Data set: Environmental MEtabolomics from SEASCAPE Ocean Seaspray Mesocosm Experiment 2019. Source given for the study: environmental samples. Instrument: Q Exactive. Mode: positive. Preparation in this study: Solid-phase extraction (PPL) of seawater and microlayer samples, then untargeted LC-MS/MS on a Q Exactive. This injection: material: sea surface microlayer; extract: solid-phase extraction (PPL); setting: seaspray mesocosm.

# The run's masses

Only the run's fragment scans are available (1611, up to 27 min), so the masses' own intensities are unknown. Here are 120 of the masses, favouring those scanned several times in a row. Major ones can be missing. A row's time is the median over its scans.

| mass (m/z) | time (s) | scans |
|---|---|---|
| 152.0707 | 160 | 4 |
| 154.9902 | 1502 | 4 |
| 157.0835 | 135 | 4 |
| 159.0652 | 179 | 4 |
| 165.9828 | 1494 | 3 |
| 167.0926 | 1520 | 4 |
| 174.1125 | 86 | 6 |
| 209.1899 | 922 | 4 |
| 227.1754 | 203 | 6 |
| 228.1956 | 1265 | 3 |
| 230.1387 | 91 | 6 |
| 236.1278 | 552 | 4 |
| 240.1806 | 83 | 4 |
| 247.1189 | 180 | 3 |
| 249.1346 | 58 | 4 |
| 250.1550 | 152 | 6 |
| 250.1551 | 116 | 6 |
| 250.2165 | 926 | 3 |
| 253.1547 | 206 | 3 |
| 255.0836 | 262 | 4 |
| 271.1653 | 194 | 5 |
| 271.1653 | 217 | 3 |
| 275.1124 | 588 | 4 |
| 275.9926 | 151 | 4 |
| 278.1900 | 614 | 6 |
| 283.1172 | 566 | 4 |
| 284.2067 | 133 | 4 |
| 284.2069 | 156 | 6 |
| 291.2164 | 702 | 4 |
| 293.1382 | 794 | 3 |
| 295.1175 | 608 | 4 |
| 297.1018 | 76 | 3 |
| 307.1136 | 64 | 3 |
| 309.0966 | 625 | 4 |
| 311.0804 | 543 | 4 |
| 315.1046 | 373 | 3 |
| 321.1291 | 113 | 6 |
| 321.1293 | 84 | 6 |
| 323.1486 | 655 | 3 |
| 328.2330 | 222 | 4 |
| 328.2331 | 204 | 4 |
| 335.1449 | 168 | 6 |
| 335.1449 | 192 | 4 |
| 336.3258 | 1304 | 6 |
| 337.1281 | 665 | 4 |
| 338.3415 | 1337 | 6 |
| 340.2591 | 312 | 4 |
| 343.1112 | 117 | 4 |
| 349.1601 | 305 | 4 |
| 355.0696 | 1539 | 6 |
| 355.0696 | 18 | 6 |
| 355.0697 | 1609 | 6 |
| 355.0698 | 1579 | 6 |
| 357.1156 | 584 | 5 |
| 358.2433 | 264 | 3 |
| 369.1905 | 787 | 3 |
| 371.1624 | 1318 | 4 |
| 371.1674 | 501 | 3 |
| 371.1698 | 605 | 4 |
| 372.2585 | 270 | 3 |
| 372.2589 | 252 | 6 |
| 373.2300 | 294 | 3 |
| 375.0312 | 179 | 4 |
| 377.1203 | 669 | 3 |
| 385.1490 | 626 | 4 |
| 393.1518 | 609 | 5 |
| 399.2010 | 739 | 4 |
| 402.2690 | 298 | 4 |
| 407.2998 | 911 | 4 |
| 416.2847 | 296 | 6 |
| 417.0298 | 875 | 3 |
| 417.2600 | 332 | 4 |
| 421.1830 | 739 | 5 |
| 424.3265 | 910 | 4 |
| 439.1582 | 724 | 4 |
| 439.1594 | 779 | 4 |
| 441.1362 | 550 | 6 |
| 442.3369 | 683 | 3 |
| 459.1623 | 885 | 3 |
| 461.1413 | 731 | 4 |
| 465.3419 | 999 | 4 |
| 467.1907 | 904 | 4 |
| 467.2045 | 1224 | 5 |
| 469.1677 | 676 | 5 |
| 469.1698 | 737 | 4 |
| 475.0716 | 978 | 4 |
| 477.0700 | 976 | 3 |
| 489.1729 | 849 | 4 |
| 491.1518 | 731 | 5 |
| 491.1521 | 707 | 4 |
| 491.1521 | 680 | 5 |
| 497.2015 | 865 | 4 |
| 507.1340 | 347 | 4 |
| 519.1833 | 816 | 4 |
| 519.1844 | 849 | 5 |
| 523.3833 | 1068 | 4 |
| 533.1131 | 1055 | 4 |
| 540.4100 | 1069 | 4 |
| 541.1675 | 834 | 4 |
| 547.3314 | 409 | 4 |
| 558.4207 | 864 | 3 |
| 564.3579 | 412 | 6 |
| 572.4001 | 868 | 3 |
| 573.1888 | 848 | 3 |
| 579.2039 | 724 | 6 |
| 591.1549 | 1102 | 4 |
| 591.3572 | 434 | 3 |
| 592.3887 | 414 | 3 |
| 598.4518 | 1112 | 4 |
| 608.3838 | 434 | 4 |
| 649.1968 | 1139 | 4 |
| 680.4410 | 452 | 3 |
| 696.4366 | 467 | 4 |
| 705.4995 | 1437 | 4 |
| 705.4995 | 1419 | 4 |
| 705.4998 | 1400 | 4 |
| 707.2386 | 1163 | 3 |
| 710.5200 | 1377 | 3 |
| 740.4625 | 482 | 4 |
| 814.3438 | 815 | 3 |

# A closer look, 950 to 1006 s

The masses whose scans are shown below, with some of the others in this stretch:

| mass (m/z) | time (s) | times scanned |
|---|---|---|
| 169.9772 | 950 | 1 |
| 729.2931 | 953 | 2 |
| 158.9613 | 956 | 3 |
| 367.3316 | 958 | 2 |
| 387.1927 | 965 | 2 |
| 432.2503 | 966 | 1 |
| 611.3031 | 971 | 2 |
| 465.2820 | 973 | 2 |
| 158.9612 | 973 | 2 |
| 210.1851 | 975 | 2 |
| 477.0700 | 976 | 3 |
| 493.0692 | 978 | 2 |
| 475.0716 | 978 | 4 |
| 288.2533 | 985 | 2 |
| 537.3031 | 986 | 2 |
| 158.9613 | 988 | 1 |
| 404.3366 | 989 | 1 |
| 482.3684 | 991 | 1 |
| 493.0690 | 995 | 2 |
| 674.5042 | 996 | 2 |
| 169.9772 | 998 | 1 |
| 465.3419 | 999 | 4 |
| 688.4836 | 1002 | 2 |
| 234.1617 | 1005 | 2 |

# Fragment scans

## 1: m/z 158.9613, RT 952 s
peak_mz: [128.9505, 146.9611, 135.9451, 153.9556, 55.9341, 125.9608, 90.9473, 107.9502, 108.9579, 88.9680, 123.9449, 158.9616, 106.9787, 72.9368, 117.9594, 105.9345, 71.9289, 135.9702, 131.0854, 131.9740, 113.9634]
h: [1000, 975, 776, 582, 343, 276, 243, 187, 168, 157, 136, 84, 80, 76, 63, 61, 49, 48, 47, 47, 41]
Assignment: Likely inorganic or metal-containing ion.

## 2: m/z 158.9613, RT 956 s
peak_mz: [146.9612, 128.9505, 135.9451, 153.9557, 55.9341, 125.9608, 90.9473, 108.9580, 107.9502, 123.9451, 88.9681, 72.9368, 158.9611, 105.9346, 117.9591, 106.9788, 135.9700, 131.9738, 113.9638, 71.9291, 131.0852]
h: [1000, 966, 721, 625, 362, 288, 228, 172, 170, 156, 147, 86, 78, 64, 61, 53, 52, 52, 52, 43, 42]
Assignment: Likely salt cluster ion.

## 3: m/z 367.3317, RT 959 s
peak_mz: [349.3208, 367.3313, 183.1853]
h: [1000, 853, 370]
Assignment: [M+H]+ of C22H42N2O2, probably 1,13-diazacyclotetracosane-2,14-dione, O=C1CCCCCCCCCCNC(=O)CCCCCCCCCCN1.
Chance of each structure for C22H42N2O2 [M+H]+: 1,13-diazacyclotetracosane-2,14-dione, O=C1CCCCCCCCCCNC(=O)CCCCCCCCCCN1 0.76; not listed 0.24
Annotated peaks: m/z 367.3313 precursor; m/z 349.3208 C22H41N2O+ loss of H2O; m/z 183.1853 C11H23N2+ loss of C11H20O2

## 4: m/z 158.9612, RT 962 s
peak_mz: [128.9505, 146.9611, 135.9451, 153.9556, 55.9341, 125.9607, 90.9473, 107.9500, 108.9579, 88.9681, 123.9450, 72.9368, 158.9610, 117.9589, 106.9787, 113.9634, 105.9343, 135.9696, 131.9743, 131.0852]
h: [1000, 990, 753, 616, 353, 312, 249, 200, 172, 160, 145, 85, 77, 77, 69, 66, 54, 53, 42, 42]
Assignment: Likely inorganic or metal-containing ion.

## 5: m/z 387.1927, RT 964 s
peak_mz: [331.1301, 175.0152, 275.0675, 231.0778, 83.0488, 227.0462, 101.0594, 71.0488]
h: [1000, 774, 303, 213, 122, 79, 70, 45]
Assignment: Precursor loses C4H8 to 331.1301. Formula candidates: C19H32O6P+ 0.57; C24H28NaO3+ 0.10. Assuming C19H32O6P+: assigned ions: 331.1301 C15H24O6P+, 275.0675 C11H16O6P+, 231.0778 C10H16O4P+, 227.0462 C10H12O4P+, 175.0152 C6H8O4P+, 101.0594 C5H9O2+, 83.0488 C5H7O+, 71.0488 C4H7O+. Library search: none.

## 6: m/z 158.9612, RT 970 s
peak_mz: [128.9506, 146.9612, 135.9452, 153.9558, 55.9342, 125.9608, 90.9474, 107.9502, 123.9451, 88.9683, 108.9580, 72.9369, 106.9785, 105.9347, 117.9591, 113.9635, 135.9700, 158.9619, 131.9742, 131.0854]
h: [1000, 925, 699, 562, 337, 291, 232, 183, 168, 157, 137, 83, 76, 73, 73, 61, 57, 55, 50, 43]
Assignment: Likely inorganic or metal-containing ion.

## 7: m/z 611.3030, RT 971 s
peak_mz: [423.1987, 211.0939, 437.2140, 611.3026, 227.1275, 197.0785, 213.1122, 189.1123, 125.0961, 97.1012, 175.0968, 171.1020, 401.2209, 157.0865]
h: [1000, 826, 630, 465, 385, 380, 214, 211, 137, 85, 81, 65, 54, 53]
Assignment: Ion formula probably C29H48NaO12+.
Annotated peaks: m/z 611.3026 precursor; m/z 437.2140 C21H34NaO8+ loss of C8H14O4; m/z 423.1987 C20H32NaO8+ loss of C9H16O4; m/z 227.1275 C12H19O4+; m/z 213.1122 C11H17O4+; m/z 211.0939 C9H16NaO4+; m/z 197.0785 C8H14NaO4+; m/z 189.1123 C9H17O4+; m/z 175.0968 C8H15O4+; m/z 171.1020 C9H15O3+; m/z 157.0865 C8H13O3+; m/z 125.0961 C8H13O+; m/z 97.1012 C7H13+

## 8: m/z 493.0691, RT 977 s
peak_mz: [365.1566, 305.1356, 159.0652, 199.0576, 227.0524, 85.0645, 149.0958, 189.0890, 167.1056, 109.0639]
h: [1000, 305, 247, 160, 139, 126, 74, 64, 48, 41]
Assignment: Small ions: 159.0652 C7H11O4+, 149.0958 C10H13O+, 85.0645 C5H9O+. Formula: undetermined. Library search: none.

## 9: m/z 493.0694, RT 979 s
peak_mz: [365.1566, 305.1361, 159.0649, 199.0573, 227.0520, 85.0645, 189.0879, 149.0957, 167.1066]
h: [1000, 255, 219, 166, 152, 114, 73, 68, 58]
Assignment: Small ions: 167.1066 C10H15O2+, 159.0649 C7H11O4+, 149.0957 C10H13O+, 85.0645 C5H9O+. Formula: undetermined. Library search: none.

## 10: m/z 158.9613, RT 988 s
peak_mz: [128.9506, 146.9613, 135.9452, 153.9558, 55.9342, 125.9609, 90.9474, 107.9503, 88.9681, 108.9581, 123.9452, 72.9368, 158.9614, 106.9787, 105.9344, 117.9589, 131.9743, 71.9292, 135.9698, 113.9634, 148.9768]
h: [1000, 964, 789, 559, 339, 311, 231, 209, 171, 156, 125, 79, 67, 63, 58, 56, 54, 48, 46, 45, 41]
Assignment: Likely salt cluster ion.

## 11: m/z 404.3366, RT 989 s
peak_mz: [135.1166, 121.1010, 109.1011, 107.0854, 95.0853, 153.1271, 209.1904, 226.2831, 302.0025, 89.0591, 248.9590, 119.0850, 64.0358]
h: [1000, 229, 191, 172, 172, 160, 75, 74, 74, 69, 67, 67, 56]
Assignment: Ion formula probably C22H46NO5+.
Annotated peaks: m/z 209.1904 C14H25O+; m/z 153.1271 C10H17O+; m/z 135.1166 C10H15+; m/z 121.1010 C9H13+; m/z 119.0850 C9H11+; m/z 109.1011 C8H13+; m/z 107.0854 C8H11+; m/z 95.0853 C7H11+

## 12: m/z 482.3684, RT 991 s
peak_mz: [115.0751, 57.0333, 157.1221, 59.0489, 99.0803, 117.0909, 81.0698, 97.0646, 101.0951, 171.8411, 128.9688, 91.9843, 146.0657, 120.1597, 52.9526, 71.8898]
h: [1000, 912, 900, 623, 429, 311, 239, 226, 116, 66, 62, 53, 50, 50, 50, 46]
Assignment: Ion C24H52NO8+, likely [M+NH4]+ of C24H48O8; structure open. Likely class: Organooxygen compounds.
Chance of each structure for C24H48O8 [M+NH4]+: C=CCOCC(C)OCC(C)OCC(C)OCC(C)OCC(C)OCC(C)OCC(C)O (in silico) 0.22; not listed 0.78
Annotated peaks: m/z 157.1221 C9H17O2+; m/z 117.0909 C6H13O2+; m/z 115.0751 C6H11O2+; m/z 101.0951 C6H13O+; m/z 99.0803 C6H11O+; m/z 97.0646 C6H9O+; m/z 81.0698 C6H9+; m/z 59.0489 C3H7O+; m/z 57.0333 C3H5O+

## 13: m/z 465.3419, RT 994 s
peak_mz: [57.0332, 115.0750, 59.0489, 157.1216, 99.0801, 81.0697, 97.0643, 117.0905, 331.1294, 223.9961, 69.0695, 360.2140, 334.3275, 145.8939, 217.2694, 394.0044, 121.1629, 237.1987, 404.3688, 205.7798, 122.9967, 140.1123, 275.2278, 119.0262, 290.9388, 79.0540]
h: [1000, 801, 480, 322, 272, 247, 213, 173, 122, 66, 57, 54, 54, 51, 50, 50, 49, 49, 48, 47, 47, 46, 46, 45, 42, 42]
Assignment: Ion C24H49O8+, likely [M+H]+ of C24H48O8; structure open.
Chance of each structure: C=CCOCC(C)OCC(C)OCC(C)OCC(C)OCC(C)OCC(C)OCC(C)O as [M+H]+ (in silico) 0.16; PPG (8), CC(O)COC(C)COC(C)COC(C)COC(C)COC(C)COC(C)COC(C)CO as [M+H-H2O]+ 0.10; not listed 0.74
Annotated peaks: m/z 157.1216 C9H17O2+; m/z 117.0905 C6H13O2+; m/z 115.0750 C6H11O2+; m/z 99.0801 C6H11O+; m/z 97.0643 C6H9O+; m/z 81.0697 C6H9+; m/z 79.0540 C6H7+; m/z 69.0695 C5H9+; m/z 59.0489 C3H7O+; m/z 57.0332 C3H5O+

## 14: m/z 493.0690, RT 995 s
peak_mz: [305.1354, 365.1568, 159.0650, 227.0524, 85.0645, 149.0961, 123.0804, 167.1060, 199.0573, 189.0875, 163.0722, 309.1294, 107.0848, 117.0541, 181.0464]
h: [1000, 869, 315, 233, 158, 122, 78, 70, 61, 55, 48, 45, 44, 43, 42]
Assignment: Small ions: 159.0650 C7H11O4+, 149.0961 C10H13O+, 123.0804 C8H11O+, 85.0645 C5H9O+. Formula: undetermined. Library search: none.

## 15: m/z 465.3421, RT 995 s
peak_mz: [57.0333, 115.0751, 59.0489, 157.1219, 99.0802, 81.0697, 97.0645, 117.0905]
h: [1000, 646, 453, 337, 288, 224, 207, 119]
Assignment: The ion is C24H49O8+.
Annotated peaks: m/z 157.1219 C9H17O2+; m/z 117.0905 C6H13O2+; m/z 115.0751 C6H11O2+; m/z 99.0802 C6H11O+; m/z 97.0645 C6H9O+; m/z 81.0697 C6H9+; m/z 59.0489 C3H7O+; m/z 57.0333 C3H5O+

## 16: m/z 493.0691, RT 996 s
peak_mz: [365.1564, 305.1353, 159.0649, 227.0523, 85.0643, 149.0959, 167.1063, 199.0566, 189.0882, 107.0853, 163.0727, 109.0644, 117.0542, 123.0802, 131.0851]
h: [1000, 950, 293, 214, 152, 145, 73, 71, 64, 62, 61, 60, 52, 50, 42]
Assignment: Small ions: 159.0649 C7H11O4+, 149.0959 C10H13O+, 117.0542 C5H9O3+, 109.0644 C7H9O+, 107.0853 C8H11+, 85.0643 C5H9O+. Formula: undetermined. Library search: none.

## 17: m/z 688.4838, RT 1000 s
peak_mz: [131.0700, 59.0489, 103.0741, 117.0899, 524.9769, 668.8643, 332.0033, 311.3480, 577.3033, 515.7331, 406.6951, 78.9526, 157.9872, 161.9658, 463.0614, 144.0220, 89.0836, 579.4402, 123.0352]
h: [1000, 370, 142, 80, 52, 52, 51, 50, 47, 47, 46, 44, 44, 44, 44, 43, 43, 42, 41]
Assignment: Ion formula probably C33H70NO13+. The call may need more than this one scan.
Chance of each structure for C33H66O13 [M+NH4]+: CC(O)COC(C)COC(C)COC(C)COC(C)COC(C)COC(C)COC(C)COC(C)COC(C)COCCC(=O)O 0.07; CCCCCCCCOCCOCCOCCOCCOCCOCCOCCOCCOCCOCCOCCC(=O)OCC 0.06; CCCCCCOCCOCCOCCOCCOCCOCCOCCOCCOCCOCCOCCC(=O)OC(C)(C)C 0.03; not listed 0.84
Annotated peaks: m/z 161.9658 C3NO7+; m/z 131.0700 C6H11O3+; m/z 117.0899 C6H13O2+; m/z 59.0489 C3H7O+

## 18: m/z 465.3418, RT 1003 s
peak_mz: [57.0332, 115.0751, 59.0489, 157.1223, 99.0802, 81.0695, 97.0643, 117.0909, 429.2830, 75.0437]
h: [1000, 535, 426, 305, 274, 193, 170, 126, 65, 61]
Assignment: Ion C24H49O8+, likely [M+H]+ of C24H48O8; structure open. Likely class: Organooxygen compounds.
Chance of each structure: C=CCOCC(C)OCC(C)OCC(C)OCC(C)OCC(C)OCC(C)OCC(C)O as [M+H]+ (in silico) 0.16; PPG (8), CC(O)COC(C)COC(C)COC(C)COC(C)COC(C)COC(C)COC(C)CO as [M+H-H2O]+ 0.10; not listed 0.74
Annotated peaks: m/z 157.1223 C9H17O2+; m/z 117.0909 C6H13O2+; m/z 115.0751 C6H11O2+; m/z 99.0802 C6H11O+; m/z 97.0643 C6H9O+; m/z 81.0695 C6H9+; m/z 75.0437 C3H7O2+; m/z 59.0489 C3H7O+; m/z 57.0332 C3H5O+

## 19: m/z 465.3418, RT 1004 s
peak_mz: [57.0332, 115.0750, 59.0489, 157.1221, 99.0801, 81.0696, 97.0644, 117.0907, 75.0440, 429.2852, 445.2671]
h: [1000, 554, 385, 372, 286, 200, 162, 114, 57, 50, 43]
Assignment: Ion C24H49O8+, likely [M+H]+ of C24H48O8; structure open.
Chance of each structure: C=CCOCC(C)OCC(C)OCC(C)OCC(C)OCC(C)OCC(C)OCC(C)O as [M+H]+ (in silico) 0.16; PPG (8), CC(O)COC(C)COC(C)COC(C)COC(C)COC(C)COC(C)COC(C)CO as [M+H-H2O]+ 0.10; not listed 0.74
Annotated peaks: m/z 157.1221 C9H17O2+; m/z 117.0907 C6H13O2+; m/z 115.0750 C6H11O2+; m/z 99.0801 C6H11O+; m/z 97.0644 C6H9O+; m/z 81.0696 C6H9+; m/z 75.0440 C3H7O2+; m/z 59.0489 C3H7O+; m/z 57.0332 C3H5O+

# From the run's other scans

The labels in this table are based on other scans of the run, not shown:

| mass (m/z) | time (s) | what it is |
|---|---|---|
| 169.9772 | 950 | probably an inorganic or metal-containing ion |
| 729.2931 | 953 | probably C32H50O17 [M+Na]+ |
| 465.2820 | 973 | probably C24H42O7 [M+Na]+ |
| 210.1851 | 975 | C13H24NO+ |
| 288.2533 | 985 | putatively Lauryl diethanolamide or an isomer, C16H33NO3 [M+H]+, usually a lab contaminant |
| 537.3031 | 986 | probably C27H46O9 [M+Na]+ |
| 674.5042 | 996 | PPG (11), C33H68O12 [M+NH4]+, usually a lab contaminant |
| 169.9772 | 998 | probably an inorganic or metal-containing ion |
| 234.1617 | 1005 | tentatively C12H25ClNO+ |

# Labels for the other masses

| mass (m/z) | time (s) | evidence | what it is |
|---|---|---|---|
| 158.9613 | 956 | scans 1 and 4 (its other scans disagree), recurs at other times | probably an inorganic or metal-containing ion (perhaps background, or a peak's tail) |
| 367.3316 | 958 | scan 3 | likely 1,13-diazacyclotetracosane-2,14-dione, C22H42N2O2 [M+H]+, usually a lab contaminant |
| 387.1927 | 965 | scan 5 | unknown |
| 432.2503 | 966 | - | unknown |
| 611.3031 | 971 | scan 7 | tentatively C29H48NaO12+ |
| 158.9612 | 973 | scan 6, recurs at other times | probably an inorganic or metal-containing ion (perhaps background, or a peak's tail) |
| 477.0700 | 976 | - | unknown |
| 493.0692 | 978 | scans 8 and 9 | unknown |
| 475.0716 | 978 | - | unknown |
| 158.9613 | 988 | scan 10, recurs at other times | probably a salt cluster ion (perhaps background, or a peak's tail) |
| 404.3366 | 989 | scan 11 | tentatively C22H46NO5+ |
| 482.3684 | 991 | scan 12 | probably C24H48O8 [M+NH4]+ |
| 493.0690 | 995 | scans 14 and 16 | unknown |
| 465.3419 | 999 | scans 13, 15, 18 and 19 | probably C24H48O8 [M+H]+ |
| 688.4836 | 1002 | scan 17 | tentatively C33H70NO13+ |